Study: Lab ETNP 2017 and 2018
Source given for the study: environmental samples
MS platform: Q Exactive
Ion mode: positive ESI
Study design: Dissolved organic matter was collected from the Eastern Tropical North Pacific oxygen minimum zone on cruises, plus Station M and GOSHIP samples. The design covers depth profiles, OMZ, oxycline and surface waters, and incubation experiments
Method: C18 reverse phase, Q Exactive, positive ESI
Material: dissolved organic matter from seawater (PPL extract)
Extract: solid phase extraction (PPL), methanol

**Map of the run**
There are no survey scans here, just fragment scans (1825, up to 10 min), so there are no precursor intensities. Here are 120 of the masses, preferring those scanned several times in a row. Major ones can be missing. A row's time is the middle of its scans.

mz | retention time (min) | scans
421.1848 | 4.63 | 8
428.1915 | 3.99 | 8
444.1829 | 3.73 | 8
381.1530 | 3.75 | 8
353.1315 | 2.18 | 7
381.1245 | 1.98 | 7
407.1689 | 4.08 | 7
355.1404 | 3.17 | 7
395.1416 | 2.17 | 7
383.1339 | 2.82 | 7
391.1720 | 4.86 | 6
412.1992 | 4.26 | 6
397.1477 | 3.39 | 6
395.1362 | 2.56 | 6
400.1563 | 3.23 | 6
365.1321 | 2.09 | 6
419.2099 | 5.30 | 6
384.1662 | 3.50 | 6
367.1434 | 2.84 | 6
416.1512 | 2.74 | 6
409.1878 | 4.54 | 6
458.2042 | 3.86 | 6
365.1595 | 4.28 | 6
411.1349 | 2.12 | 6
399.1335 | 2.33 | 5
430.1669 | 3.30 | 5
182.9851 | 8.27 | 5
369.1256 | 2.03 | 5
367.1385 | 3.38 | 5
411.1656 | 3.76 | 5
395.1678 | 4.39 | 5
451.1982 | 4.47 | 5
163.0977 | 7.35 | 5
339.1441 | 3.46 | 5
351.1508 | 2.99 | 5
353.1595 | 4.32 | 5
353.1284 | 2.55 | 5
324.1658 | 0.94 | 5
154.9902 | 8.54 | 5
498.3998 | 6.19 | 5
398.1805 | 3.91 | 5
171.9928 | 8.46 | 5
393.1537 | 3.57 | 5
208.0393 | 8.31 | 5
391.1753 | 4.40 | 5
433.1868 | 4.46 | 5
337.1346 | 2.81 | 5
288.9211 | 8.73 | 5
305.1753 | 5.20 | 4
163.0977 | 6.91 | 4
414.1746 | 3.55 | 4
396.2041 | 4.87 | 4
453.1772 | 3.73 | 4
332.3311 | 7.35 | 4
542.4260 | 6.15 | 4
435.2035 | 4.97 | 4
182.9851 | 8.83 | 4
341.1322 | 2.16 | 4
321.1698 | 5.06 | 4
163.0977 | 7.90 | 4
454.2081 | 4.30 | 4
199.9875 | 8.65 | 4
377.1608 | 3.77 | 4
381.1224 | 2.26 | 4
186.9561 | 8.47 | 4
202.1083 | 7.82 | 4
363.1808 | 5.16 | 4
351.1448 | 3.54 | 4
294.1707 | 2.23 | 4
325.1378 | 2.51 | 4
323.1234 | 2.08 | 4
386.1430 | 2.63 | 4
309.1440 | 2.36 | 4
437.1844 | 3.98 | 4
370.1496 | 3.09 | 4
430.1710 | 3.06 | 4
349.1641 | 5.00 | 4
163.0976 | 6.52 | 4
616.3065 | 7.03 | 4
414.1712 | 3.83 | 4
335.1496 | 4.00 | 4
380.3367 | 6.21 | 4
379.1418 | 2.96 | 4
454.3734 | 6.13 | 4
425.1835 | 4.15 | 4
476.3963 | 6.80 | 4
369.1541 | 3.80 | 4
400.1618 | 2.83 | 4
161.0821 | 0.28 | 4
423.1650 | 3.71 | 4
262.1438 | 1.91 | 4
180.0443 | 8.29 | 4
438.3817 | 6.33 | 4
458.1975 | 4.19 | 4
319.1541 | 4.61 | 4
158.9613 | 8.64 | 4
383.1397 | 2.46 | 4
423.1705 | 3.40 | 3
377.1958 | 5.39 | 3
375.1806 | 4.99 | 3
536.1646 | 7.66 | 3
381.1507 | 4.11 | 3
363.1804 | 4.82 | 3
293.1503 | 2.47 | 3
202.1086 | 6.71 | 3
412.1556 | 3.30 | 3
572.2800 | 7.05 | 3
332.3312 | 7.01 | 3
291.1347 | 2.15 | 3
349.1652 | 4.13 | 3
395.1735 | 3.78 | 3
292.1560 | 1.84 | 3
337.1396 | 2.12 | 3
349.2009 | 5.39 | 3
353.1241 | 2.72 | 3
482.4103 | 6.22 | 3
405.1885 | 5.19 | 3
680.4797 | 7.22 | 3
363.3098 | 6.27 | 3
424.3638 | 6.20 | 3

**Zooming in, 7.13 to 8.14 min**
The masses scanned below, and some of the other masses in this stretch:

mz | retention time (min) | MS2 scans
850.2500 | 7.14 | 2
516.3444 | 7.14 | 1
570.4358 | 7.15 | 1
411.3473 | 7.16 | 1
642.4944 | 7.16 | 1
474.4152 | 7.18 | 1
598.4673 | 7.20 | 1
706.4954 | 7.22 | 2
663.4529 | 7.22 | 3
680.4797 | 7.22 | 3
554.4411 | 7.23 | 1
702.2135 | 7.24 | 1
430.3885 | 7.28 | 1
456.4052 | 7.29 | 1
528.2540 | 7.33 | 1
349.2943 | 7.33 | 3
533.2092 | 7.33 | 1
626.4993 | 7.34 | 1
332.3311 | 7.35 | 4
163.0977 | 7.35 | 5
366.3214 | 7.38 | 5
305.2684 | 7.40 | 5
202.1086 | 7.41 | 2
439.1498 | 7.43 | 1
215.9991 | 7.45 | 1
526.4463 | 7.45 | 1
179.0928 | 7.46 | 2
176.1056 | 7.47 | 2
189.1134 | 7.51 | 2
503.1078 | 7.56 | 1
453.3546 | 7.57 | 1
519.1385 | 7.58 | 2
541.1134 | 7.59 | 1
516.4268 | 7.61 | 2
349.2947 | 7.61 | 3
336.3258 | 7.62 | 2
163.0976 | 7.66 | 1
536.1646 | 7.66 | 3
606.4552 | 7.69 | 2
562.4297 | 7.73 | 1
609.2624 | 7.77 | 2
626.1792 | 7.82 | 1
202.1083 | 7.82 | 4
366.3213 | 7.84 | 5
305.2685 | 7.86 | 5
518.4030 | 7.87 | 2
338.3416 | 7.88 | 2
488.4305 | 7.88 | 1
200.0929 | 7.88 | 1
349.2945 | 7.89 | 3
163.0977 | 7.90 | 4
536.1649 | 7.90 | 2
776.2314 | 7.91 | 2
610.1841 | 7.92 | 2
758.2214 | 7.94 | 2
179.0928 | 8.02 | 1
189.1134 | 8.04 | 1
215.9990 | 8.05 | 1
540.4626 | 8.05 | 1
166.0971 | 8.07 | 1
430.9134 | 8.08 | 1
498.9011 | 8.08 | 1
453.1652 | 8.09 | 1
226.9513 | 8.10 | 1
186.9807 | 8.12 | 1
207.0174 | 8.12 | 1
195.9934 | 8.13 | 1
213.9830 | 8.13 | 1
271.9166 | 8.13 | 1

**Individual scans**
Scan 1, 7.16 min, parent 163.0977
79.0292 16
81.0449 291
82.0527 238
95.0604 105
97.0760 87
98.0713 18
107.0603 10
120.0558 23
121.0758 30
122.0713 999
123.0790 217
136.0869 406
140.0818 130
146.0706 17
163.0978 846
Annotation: Composition C8H11N4+; not identified further.
Peaks: 163.0978 = precursor | 136.0869 = C7H10N3+ loss of HCN | 123.0790 = C6H9N3+• | 122.0713 = C6H8N3+ loss of C2H3N | 97.0760 = C5H9N2+ loss of C3H2N2 | 95.0604 = C5H7N2+ loss of C3H4N2 | 81.0449 = C4H5N2+ loss of C4H6N2

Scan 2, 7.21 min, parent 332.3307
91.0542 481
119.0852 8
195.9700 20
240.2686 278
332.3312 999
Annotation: Benzyl-dimethyl-tetradecylammonium, CCCCCCCCCCCCCC[N+](C)(C)Cc1ccccc1 or a close isomer (C23H42N, [M]+). Likely class: Benzene and substituted derivatives.
Peaks: 332.3312 = precursor | 240.2686 = C16H34N+ loss of C7H8 | 91.0542 = C7H7+

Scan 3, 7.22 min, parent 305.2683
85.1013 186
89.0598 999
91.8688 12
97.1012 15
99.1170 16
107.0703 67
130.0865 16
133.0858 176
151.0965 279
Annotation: Composition C17H37O4+; not identified further. Likely class: Organooxygen compounds.
Peaks: 151.0965 = C6H15O4+ | 107.0703 = C4H11O3+ | 85.1013 = C6H13+

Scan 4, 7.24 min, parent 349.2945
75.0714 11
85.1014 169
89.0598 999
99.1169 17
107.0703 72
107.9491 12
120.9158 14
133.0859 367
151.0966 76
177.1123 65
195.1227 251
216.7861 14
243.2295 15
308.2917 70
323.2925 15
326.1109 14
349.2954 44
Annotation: Ion C19H41O5+, likely [M+H]+ of C19H40O5; structure open. Likely class: Organooxygen compounds.
Peaks: 349.2954 = precursor | 195.1227 = C8H19O5+ | 151.0966 = C6H15O4+ | 107.0703 = C4H11O3+ | 85.1014 = C6H13+
Ranked candidates for C19H40O5 [M+H]+: 0.43 2-[2-[2-(2-undecoxyethoxy)ethoxy]ethoxy]ethanol, CCCCCCCCCCCOCCOCCOCCOCCO | 0.06 2-[2-[2-[2-(3-methyldecoxy)ethoxy]ethoxy]ethoxy]ethanol, CCCCCCCC(C)CCOCCOCCOCCOCCO | 0.05 2-[2-[2-[2-(2-methyldecoxy)ethoxy]ethoxy]ethoxy]ethanol, CCCCCCCCC(C)COCCOCCOCCOCCO | 0.04 2-[2-[2-[2-(9-methyldecoxy)ethoxy]ethoxy]ethoxy]ethanol, CC(C)CCCCCCCCOCCOCCOCCOCCO | 0.03 2-[2-[2-[2-(4-methyldecoxy)ethoxy]ethoxy]ethoxy]ethanol, CCCCCCC(C)CCCOCCOCCOCCOCCO | 0.39 something else

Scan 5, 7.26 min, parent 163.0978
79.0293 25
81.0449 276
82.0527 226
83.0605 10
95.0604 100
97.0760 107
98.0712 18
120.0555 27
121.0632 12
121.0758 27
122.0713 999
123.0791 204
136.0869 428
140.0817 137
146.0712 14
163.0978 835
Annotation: Composition C8H11N4+; not identified further.
Peaks: 163.0978 = precursor | 136.0869 = C7H10N3+ loss of HCN | 123.0791 = C6H9N3+• | 122.0713 = C6H8N3+ loss of C2H3N | 97.0760 = C5H9N2+ loss of C3H2N2 | 95.0604 = C5H7N2+ loss of C3H4N2 | 81.0449 = C4H5N2+ loss of C4H6N2

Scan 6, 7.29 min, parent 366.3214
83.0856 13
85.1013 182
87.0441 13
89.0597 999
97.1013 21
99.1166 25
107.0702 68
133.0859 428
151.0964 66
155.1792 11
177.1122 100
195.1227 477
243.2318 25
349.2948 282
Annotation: Ion C19H44NO5+, likely [M+NH4]+ of C19H40O5; structure open. Likely class: Organooxygen compounds.
Peaks: 349.2948 = C19H41O5+ loss of NH3 | 195.1227 = C8H19O5+ | 151.0964 = C6H15O4+ | 107.0702 = C4H11O3+ | 85.1013 = C6H13+
Ranked candidates for C19H40O5 [M+NH4]+: 0.49 2-[2-[2-(2-undecoxyethoxy)ethoxy]ethoxy]ethanol, CCCCCCCCCCCOCCOCCOCCOCCO | 0.51 something else

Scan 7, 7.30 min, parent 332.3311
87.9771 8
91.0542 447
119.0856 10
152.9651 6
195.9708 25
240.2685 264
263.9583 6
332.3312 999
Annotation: Benzyl-dimethyl-tetradecylammonium, CCCCCCCCCCCCCC[N+](C)(C)Cc1ccccc1 or a close isomer (C23H42N, [M]+). Likely class: Benzene and substituted derivatives.
Peaks: 332.3312 = precursor | 240.2685 = C16H34N+ loss of C7H8 | 91.0542 = C7H7+

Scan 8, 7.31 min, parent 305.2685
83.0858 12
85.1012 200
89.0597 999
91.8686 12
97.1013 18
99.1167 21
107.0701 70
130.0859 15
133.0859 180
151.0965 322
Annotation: Composition C17H37O4+; not identified further. Likely class: Organooxygen compounds.
Peaks: 151.0965 = C6H15O4+ | 107.0701 = C4H11O3+ | 85.1012 = C6H13+

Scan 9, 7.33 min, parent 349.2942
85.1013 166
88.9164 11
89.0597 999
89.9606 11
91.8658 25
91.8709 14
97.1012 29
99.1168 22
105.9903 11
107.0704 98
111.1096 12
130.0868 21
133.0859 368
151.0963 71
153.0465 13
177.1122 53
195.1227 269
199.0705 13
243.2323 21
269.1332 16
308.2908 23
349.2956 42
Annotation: Ion C19H41O5+, likely [M+H]+ of C19H40O5; structure open. Likely class: Organooxygen compounds.
Peaks: 349.2956 = precursor | 195.1227 = C8H19O5+ | 151.0963 = C6H15O4+ | 107.0704 = C4H11O3+ | 85.1013 = C6H13+
Ranked candidates for C19H40O5 [M+H]+: 0.43 2-[2-[2-(2-undecoxyethoxy)ethoxy]ethoxy]ethanol, CCCCCCCCCCCOCCOCCOCCOCCO | 0.06 2-[2-[2-[2-(3-methyldecoxy)ethoxy]ethoxy]ethoxy]ethanol, CCCCCCCC(C)CCOCCOCCOCCOCCO | 0.05 2-[2-[2-[2-(2-methyldecoxy)ethoxy]ethoxy]ethoxy]ethanol, CCCCCCCCC(C)COCCOCCOCCOCCO | 0.04 2-[2-[2-[2-(9-methyldecoxy)ethoxy]ethoxy]ethoxy]ethanol, CC(C)CCCCCCCCOCCOCCOCCOCCO | 0.03 2-[2-[2-[2-(4-methyldecoxy)ethoxy]ethoxy]ethoxy]ethanol, CCCCCCC(C)CCCOCCOCCOCCOCCO | 0.39 something else

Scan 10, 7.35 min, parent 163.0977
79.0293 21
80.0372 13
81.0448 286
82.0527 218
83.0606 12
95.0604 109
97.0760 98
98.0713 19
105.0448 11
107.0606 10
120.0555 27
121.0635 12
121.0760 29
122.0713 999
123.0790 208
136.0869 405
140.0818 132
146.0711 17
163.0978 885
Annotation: Composition C8H11N4+; not identified further.
Peaks: 163.0978 = precursor | 136.0869 = C7H10N3+ loss of HCN | 123.0790 = C6H9N3+• | 122.0713 = C6H8N3+ loss of C2H3N | 97.0760 = C5H9N2+ loss of C3H2N2 | 95.0604 = C5H7N2+ loss of C3H4N2 | 81.0448 = C4H5N2+ loss of C4H6N2

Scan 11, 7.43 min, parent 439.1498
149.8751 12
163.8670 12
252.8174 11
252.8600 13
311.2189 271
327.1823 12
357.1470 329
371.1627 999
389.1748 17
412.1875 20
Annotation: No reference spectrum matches. Tentative formulas, best first: C26H24NaO5+, score 0.12.

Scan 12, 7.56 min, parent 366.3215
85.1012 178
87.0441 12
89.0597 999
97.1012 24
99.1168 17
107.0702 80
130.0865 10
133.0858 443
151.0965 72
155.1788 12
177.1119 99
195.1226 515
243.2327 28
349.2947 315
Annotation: Ion C19H44NO5+, likely [M+NH4]+ of C19H40O5; structure open. Likely class: Organooxygen compounds.
Peaks: 349.2947 = C19H41O5+ loss of NH3 | 195.1226 = C8H19O5+ | 151.0965 = C6H15O4+ | 107.0702 = C4H11O3+ | 85.1012 = C6H13+
Ranked candidates for C19H40O5 [M+NH4]+: 0.49 2-[2-[2-(2-undecoxyethoxy)ethoxy]ethoxy]ethanol, CCCCCCCCCCCOCCOCCOCCOCCO | 0.51 something else

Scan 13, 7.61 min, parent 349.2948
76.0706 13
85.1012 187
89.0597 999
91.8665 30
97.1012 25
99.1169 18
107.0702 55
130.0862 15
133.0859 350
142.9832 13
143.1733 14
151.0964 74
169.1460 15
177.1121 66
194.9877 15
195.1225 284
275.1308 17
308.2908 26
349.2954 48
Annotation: Ion C19H41O5+, likely [M+H]+ of C19H40O5; structure open. Likely class: Organooxygen compounds.
Peaks: 349.2954 = precursor | 195.1225 = C8H19O5+ | 151.0964 = C6H15O4+ | 107.0702 = C4H11O3+ | 85.1012 = C6H13+
Ranked candidates for C19H40O5 [M+H]+: 0.43 2-[2-[2-(2-undecoxyethoxy)ethoxy]ethoxy]ethanol, CCCCCCCCCCCOCCOCCOCCOCCO | 0.06 2-[2-[2-[2-(3-methyldecoxy)ethoxy]ethoxy]ethoxy]ethanol, CCCCCCCC(C)CCOCCOCCOCCOCCO | 0.05 2-[2-[2-[2-(2-methyldecoxy)ethoxy]ethoxy]ethoxy]ethanol, CCCCCCCCC(C)COCCOCCOCCOCCO | 0.04 2-[2-[2-[2-(9-methyldecoxy)ethoxy]ethoxy]ethoxy]ethanol, CC(C)CCCCCCCCOCCOCCOCCOCCO | 0.03 2-[2-[2-[2-(4-methyldecoxy)ethoxy]ethoxy]ethoxy]ethanol, CCCCCCC(C)CCCOCCOCCOCCOCCO | 0.39 something else

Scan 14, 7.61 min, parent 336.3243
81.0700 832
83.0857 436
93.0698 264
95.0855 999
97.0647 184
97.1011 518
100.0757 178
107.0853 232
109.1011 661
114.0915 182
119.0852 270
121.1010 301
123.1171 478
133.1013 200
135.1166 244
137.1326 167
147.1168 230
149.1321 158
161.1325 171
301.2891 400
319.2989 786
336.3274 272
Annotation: Ion C22H42NO+, likely [M+H]+ of C22H41NO; structure open.
Peaks: 336.3274 = precursor | 319.2989 = C22H39O+ loss of NH3 | 301.2891 = C22H37+ loss of H2O + NH3 | 161.1325 = C12H17+ | 149.1321 = C11H17+ | 147.1168 = C11H15+ | 137.1326 = C10H17+ | 135.1166 = C10H15+ | 133.1013 = C10H13+ | 123.1171 = C9H15+ | 121.1010 = C9H13+ | 119.0852 = C9H11+ | 114.0915 = C6H12NO+ | 109.1011 = C8H13+ | 107.0853 = C8H11+ | 100.0757 = C5H10NO+ | 97.1011 = C7H13+ | 97.0647 = C6H9O+ | 95.0855 = C7H11+ | 93.0698 = C7H9+ | 83.0857 = C6H11+ | 81.0700 = C6H9+

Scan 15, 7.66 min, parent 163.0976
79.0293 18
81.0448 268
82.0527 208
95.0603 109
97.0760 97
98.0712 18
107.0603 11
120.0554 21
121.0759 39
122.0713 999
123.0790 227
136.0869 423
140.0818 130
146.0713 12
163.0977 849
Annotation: Composition C8H11N4+; not identified further.
Peaks: 163.0977 = precursor | 136.0869 = C7H10N3+ loss of HCN | 123.0790 = C6H9N3+• | 122.0713 = C6H8N3+ loss of C2H3N | 97.0760 = C5H9N2+ loss of C3H2N2 | 95.0603 = C5H7N2+ loss of C3H4N2 | 81.0448 = C4H5N2+ loss of C4H6N2

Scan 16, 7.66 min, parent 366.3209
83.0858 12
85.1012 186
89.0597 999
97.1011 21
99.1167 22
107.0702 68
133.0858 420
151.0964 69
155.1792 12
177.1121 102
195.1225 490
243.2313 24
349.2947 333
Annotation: Ion C19H44NO5+, likely [M+NH4]+ of C19H40O5; structure open. Likely class: Organooxygen compounds.
Peaks: 349.2947 = C19H41O5+ loss of NH3 | 195.1225 = C8H19O5+ | 151.0964 = C6H15O4+ | 107.0702 = C4H11O3+ | 85.1012 = C6H13+
Ranked candidates for C19H40O5 [M+NH4]+: 0.49 2-[2-[2-(2-undecoxyethoxy)ethoxy]ethoxy]ethanol, CCCCCCCCCCCOCCOCCOCCOCCO | 0.51 something else

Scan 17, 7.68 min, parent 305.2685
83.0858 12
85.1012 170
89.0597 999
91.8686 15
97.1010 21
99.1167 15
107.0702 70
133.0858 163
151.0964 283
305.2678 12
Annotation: Composition C17H37O4+; not identified further. Likely class: Organooxygen compounds.
Peaks: 305.2678 = precursor | 151.0964 = C6H15O4+ | 107.0702 = C4H11O3+ | 85.1012 = C6H13+

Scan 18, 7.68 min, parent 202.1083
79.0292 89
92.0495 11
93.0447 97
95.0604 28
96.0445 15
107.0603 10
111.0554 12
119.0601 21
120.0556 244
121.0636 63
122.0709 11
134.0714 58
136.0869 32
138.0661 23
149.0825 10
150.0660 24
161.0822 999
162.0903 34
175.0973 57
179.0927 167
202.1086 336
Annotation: Composition C10H12N5+; not identified further.
Peaks: 202.1086 = precursor | 175.0973 = C9H11N4+ loss of HCN | 161.0822 = C8H9N4+ loss of C2H3N | 134.0714 = C7H8N3+ loss of C3H4N2 | 120.0556 = C6H6N3+ loss of C4H6N2 | 93.0447 = C5H5N2+ | 79.0292 = C4H3N2+

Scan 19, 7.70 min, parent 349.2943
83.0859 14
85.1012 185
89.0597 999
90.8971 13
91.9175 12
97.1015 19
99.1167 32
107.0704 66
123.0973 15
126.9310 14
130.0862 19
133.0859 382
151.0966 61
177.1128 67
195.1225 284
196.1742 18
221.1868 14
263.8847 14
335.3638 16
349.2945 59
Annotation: Composition C19H41O5+; not identified further. Likely class: Organooxygen compounds.
Peaks: 349.2945 = precursor | 195.1225 = C8H19O5+ | 151.0966 = C6H15O4+ | 107.0704 = C4H11O3+ | 85.1012 = C6H13+

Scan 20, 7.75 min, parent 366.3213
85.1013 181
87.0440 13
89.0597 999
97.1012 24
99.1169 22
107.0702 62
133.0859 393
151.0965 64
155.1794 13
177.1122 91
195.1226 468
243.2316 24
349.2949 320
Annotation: Ion C19H44NO5+, likely [M+NH4]+ of C19H40O5; structure open. Likely class: Organooxygen compounds.
Peaks: 349.2949 = C19H41O5+ loss of NH3 | 195.1226 = C8H19O5+ | 151.0965 = C6H15O4+ | 107.0702 = C4H11O3+ | 85.1013 = C6H13+
Ranked candidates for C19H40O5 [M+NH4]+: 0.49 2-[2-[2-(2-undecoxyethoxy)ethoxy]ethoxy]ethanol, CCCCCCCCCCCOCCOCCOCCOCCO | 0.51 something else

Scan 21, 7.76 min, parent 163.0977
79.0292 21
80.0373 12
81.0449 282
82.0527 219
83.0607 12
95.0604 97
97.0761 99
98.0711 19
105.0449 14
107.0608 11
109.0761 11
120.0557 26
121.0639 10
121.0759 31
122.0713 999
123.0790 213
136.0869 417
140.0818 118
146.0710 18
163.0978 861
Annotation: Composition C8H11N4+; not identified further.
Peaks: 163.0978 = precursor | 136.0869 = C7H10N3+ loss of HCN | 123.0790 = C6H9N3+• | 122.0713 = C6H8N3+ loss of C2H3N | 97.0761 = C5H9N2+ loss of C3H2N2 | 95.0604 = C5H7N2+ loss of C3H4N2 | 81.0449 = C4H5N2+ loss of C4H6N2

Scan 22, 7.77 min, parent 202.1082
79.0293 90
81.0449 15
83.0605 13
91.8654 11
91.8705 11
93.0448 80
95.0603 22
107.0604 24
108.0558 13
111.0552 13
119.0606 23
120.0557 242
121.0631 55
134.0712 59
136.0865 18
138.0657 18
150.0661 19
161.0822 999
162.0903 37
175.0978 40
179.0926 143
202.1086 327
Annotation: Composition C10H12N5+; not identified further.
Peaks: 202.1086 = precursor | 161.0822 = C8H9N4+ loss of C2H3N | 134.0712 = C7H8N3+ loss of C3H4N2 | 120.0557 = C6H6N3+ loss of C4H6N2 | 93.0448 = C5H5N2+ | 79.0293 = C4H3N2+

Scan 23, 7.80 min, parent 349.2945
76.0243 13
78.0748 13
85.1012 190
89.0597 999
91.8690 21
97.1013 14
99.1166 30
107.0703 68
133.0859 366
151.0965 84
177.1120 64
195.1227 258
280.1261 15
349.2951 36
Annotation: Composition C19H41O5+; not identified further. Likely class: Organooxygen compounds.
Peaks: 349.2951 = precursor | 195.1227 = C8H19O5+ | 151.0965 = C6H15O4+ | 107.0703 = C4H11O3+ | 85.1012 = C6H13+

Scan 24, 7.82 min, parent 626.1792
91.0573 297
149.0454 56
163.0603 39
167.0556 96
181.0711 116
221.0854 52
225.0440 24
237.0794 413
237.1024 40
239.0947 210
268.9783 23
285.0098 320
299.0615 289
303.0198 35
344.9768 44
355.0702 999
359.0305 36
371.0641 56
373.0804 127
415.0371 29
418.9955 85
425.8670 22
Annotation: Likely siloxane background ion.

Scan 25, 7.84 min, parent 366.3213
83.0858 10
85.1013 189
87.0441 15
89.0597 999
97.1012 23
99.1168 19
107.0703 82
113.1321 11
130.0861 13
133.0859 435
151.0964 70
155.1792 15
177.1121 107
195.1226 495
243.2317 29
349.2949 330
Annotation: Ion C19H44NO5+, likely [M+NH4]+ of C19H40O5; structure open. Likely class: Organooxygen compounds.
Peaks: 349.2949 = C19H41O5+ loss of NH3 | 195.1226 = C8H19O5+ | 151.0964 = C6H15O4+ | 107.0703 = C4H11O3+ | 85.1013 = C6H13+
Ranked candidates for C19H40O5 [M+NH4]+: 0.49 2-[2-[2-(2-undecoxyethoxy)ethoxy]ethoxy]ethanol, CCCCCCCCCCCOCCOCCOCCOCCO | 0.51 something else

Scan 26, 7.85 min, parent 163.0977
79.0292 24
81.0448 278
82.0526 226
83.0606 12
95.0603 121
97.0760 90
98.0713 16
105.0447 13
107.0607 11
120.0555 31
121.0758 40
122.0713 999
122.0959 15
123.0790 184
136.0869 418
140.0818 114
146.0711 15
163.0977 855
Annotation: Composition C8H11N4+; not identified further.
Peaks: 163.0977 = precursor | 136.0869 = C7H10N3+ loss of HCN | 123.0790 = C6H9N3+• | 122.0713 = C6H8N3+ loss of C2H3N | 97.0760 = C5H9N2+ loss of C3H2N2 | 95.0603 = C5H7N2+ loss of C3H4N2 | 81.0448 = C4H5N2+ loss of C4H6N2

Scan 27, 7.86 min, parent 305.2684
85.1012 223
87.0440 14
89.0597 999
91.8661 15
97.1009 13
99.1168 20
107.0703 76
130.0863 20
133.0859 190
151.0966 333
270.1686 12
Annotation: Composition C17H37O4+; not identified further. Likely class: Organooxygen compounds.
Peaks: 151.0966 = C6H15O4+ | 107.0703 = C4H11O3+ | 85.1012 = C6H13+

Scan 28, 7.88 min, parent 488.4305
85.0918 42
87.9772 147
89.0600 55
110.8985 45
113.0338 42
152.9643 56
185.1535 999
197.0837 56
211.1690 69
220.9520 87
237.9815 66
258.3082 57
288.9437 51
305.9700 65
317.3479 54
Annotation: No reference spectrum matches. Tentative formulas, best first: C28H58NO5+, score 0.38. Fragments with one fitting formula: 89.0600 C4H9O2+.

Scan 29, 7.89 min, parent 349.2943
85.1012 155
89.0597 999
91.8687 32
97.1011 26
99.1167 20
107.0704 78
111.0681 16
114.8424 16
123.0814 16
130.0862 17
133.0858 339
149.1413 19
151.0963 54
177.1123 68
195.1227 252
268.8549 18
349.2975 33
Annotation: Ion C19H41O5+, likely [M+H]+ of C19H40O5; structure open. Likely class: Organooxygen compounds.
Peaks: 349.2975 = precursor | 195.1227 = C8H19O5+ | 151.0963 = C6H15O4+ | 107.0704 = C4H11O3+ | 85.1012 = C6H13+
Ranked candidates for C19H40O5 [M+H]+: 0.43 2-[2-[2-(2-undecoxyethoxy)ethoxy]ethoxy]ethanol, CCCCCCCCCCCOCCOCCOCCOCCO | 0.06 2-[2-[2-[2-(3-methyldecoxy)ethoxy]ethoxy]ethoxy]ethanol, CCCCCCCC(C)CCOCCOCCOCCOCCO | 0.05 2-[2-[2-[2-(2-methyldecoxy)ethoxy]ethoxy]ethoxy]ethanol, CCCCCCCCC(C)COCCOCCOCCOCCO | 0.04 2-[2-[2-[2-(9-methyldecoxy)ethoxy]ethoxy]ethoxy]ethanol, CC(C)CCCCCCCCOCCOCCOCCOCCO | 0.03 2-[2-[2-[2-(4-methyldecoxy)ethoxy]ethoxy]ethoxy]ethanol, CCCCCCC(C)CCCOCCOCCOCCOCCO | 0.39 something else

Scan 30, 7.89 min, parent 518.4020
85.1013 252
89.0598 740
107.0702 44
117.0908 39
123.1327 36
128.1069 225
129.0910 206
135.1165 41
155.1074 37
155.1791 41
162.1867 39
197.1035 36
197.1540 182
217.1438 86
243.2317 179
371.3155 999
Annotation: Composition C28H56NO7+; not identified further.
Peaks: 371.3155 = C22H43O4+ | 243.2317 = C15H31O2+ | 217.1438 = C11H21O4+ | 197.1540 = C12H21O2+ | 155.1791 = C11H23+ | 135.1165 = C10H15+ | 129.0910 = C7H13O2+ | 107.0702 = C4H11O3+ | 85.1013 = C6H13+

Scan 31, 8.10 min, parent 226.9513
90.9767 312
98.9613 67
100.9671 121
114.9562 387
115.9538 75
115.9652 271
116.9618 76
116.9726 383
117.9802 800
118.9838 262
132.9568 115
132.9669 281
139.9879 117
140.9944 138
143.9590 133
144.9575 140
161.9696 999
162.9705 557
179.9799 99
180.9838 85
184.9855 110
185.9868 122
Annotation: Likely salt cluster ion.

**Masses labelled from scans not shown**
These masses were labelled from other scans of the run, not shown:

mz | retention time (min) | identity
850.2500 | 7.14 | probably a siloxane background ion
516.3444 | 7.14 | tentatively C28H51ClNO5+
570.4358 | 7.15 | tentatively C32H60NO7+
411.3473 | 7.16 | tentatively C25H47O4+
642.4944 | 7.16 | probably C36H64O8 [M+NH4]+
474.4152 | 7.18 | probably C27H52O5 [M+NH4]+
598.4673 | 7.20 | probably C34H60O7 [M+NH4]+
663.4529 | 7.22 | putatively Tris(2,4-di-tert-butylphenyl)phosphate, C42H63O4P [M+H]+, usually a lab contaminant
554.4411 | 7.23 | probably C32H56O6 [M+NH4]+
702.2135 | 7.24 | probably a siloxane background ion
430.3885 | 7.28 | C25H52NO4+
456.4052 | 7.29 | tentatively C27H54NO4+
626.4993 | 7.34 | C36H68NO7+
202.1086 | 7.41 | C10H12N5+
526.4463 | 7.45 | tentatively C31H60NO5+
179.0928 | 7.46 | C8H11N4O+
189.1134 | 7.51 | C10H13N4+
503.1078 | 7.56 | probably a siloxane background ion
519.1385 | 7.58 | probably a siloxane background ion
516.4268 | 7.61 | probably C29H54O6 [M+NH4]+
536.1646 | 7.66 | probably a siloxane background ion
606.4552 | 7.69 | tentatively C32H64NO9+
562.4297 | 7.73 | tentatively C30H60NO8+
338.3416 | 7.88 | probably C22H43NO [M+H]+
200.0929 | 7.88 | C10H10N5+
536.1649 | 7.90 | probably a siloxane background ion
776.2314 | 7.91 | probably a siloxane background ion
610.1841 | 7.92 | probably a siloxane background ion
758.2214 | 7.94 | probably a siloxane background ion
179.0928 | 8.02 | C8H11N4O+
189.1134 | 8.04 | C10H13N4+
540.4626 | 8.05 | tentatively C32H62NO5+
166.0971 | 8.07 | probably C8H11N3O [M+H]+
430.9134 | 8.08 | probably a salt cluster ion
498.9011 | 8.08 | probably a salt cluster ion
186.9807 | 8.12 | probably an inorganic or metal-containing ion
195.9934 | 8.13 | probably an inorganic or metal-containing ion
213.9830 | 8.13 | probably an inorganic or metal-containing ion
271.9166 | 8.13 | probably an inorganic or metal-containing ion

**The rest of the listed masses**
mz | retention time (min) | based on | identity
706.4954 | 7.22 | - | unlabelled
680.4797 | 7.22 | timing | probably [M+NH4]+ of the molecule that gives 663.4529 (putatively Tris(2,4-di-tert-butylphenyl)phosphate), usually a lab contaminant
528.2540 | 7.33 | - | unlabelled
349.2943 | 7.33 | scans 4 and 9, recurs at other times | probably C19H40O5 [M+H]+ (perhaps background, or a peak's tail)
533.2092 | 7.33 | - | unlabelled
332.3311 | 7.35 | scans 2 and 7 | Benzyl-dimethyl-tetradecylammonium or an isomer, C23H42N [M]+, usually a lab contaminant
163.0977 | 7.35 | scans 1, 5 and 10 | C8H11N4+
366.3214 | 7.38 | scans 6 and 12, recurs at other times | probably C19H40O5 [M+NH4]+ (perhaps background, or a peak's tail)
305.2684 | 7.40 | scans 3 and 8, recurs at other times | C17H37O4+ (perhaps background, or a peak's tail)
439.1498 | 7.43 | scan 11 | unlabelled
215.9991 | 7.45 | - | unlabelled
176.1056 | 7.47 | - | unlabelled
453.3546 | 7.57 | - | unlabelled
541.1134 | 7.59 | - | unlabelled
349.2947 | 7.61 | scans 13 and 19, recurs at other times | probably C19H40O5 [M+H]+ (perhaps background, or a peak's tail)
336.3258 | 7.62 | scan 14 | probably C22H41NO [M+H]+
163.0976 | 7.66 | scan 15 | C8H11N4+
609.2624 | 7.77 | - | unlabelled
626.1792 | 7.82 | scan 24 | probably a siloxane background ion
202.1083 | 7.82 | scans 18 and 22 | C10H12N5+
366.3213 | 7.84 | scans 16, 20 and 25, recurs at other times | probably C19H40O5 [M+NH4]+ (perhaps background, or a peak's tail)
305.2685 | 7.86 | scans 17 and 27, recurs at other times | C17H37O4+ (perhaps background, or a peak's tail)
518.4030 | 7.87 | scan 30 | C28H56NO7+
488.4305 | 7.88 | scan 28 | unlabelled
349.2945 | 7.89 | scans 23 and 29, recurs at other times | probably C19H40O5 [M+H]+ (perhaps background, or a peak's tail)
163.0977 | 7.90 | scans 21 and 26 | C8H11N4+
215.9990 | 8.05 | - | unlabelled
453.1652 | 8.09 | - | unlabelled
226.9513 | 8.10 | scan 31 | probably a salt cluster ion
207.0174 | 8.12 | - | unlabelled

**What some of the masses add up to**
- At 7.22 min, 2 masses probably come from one molecule, putatively Tris(2,4-di-tert-butylphenyl)phosphate (C42H63O4P), usually a lab contaminant: 663.4529 [M+H]+ and 680.4797 [M+NH4]+.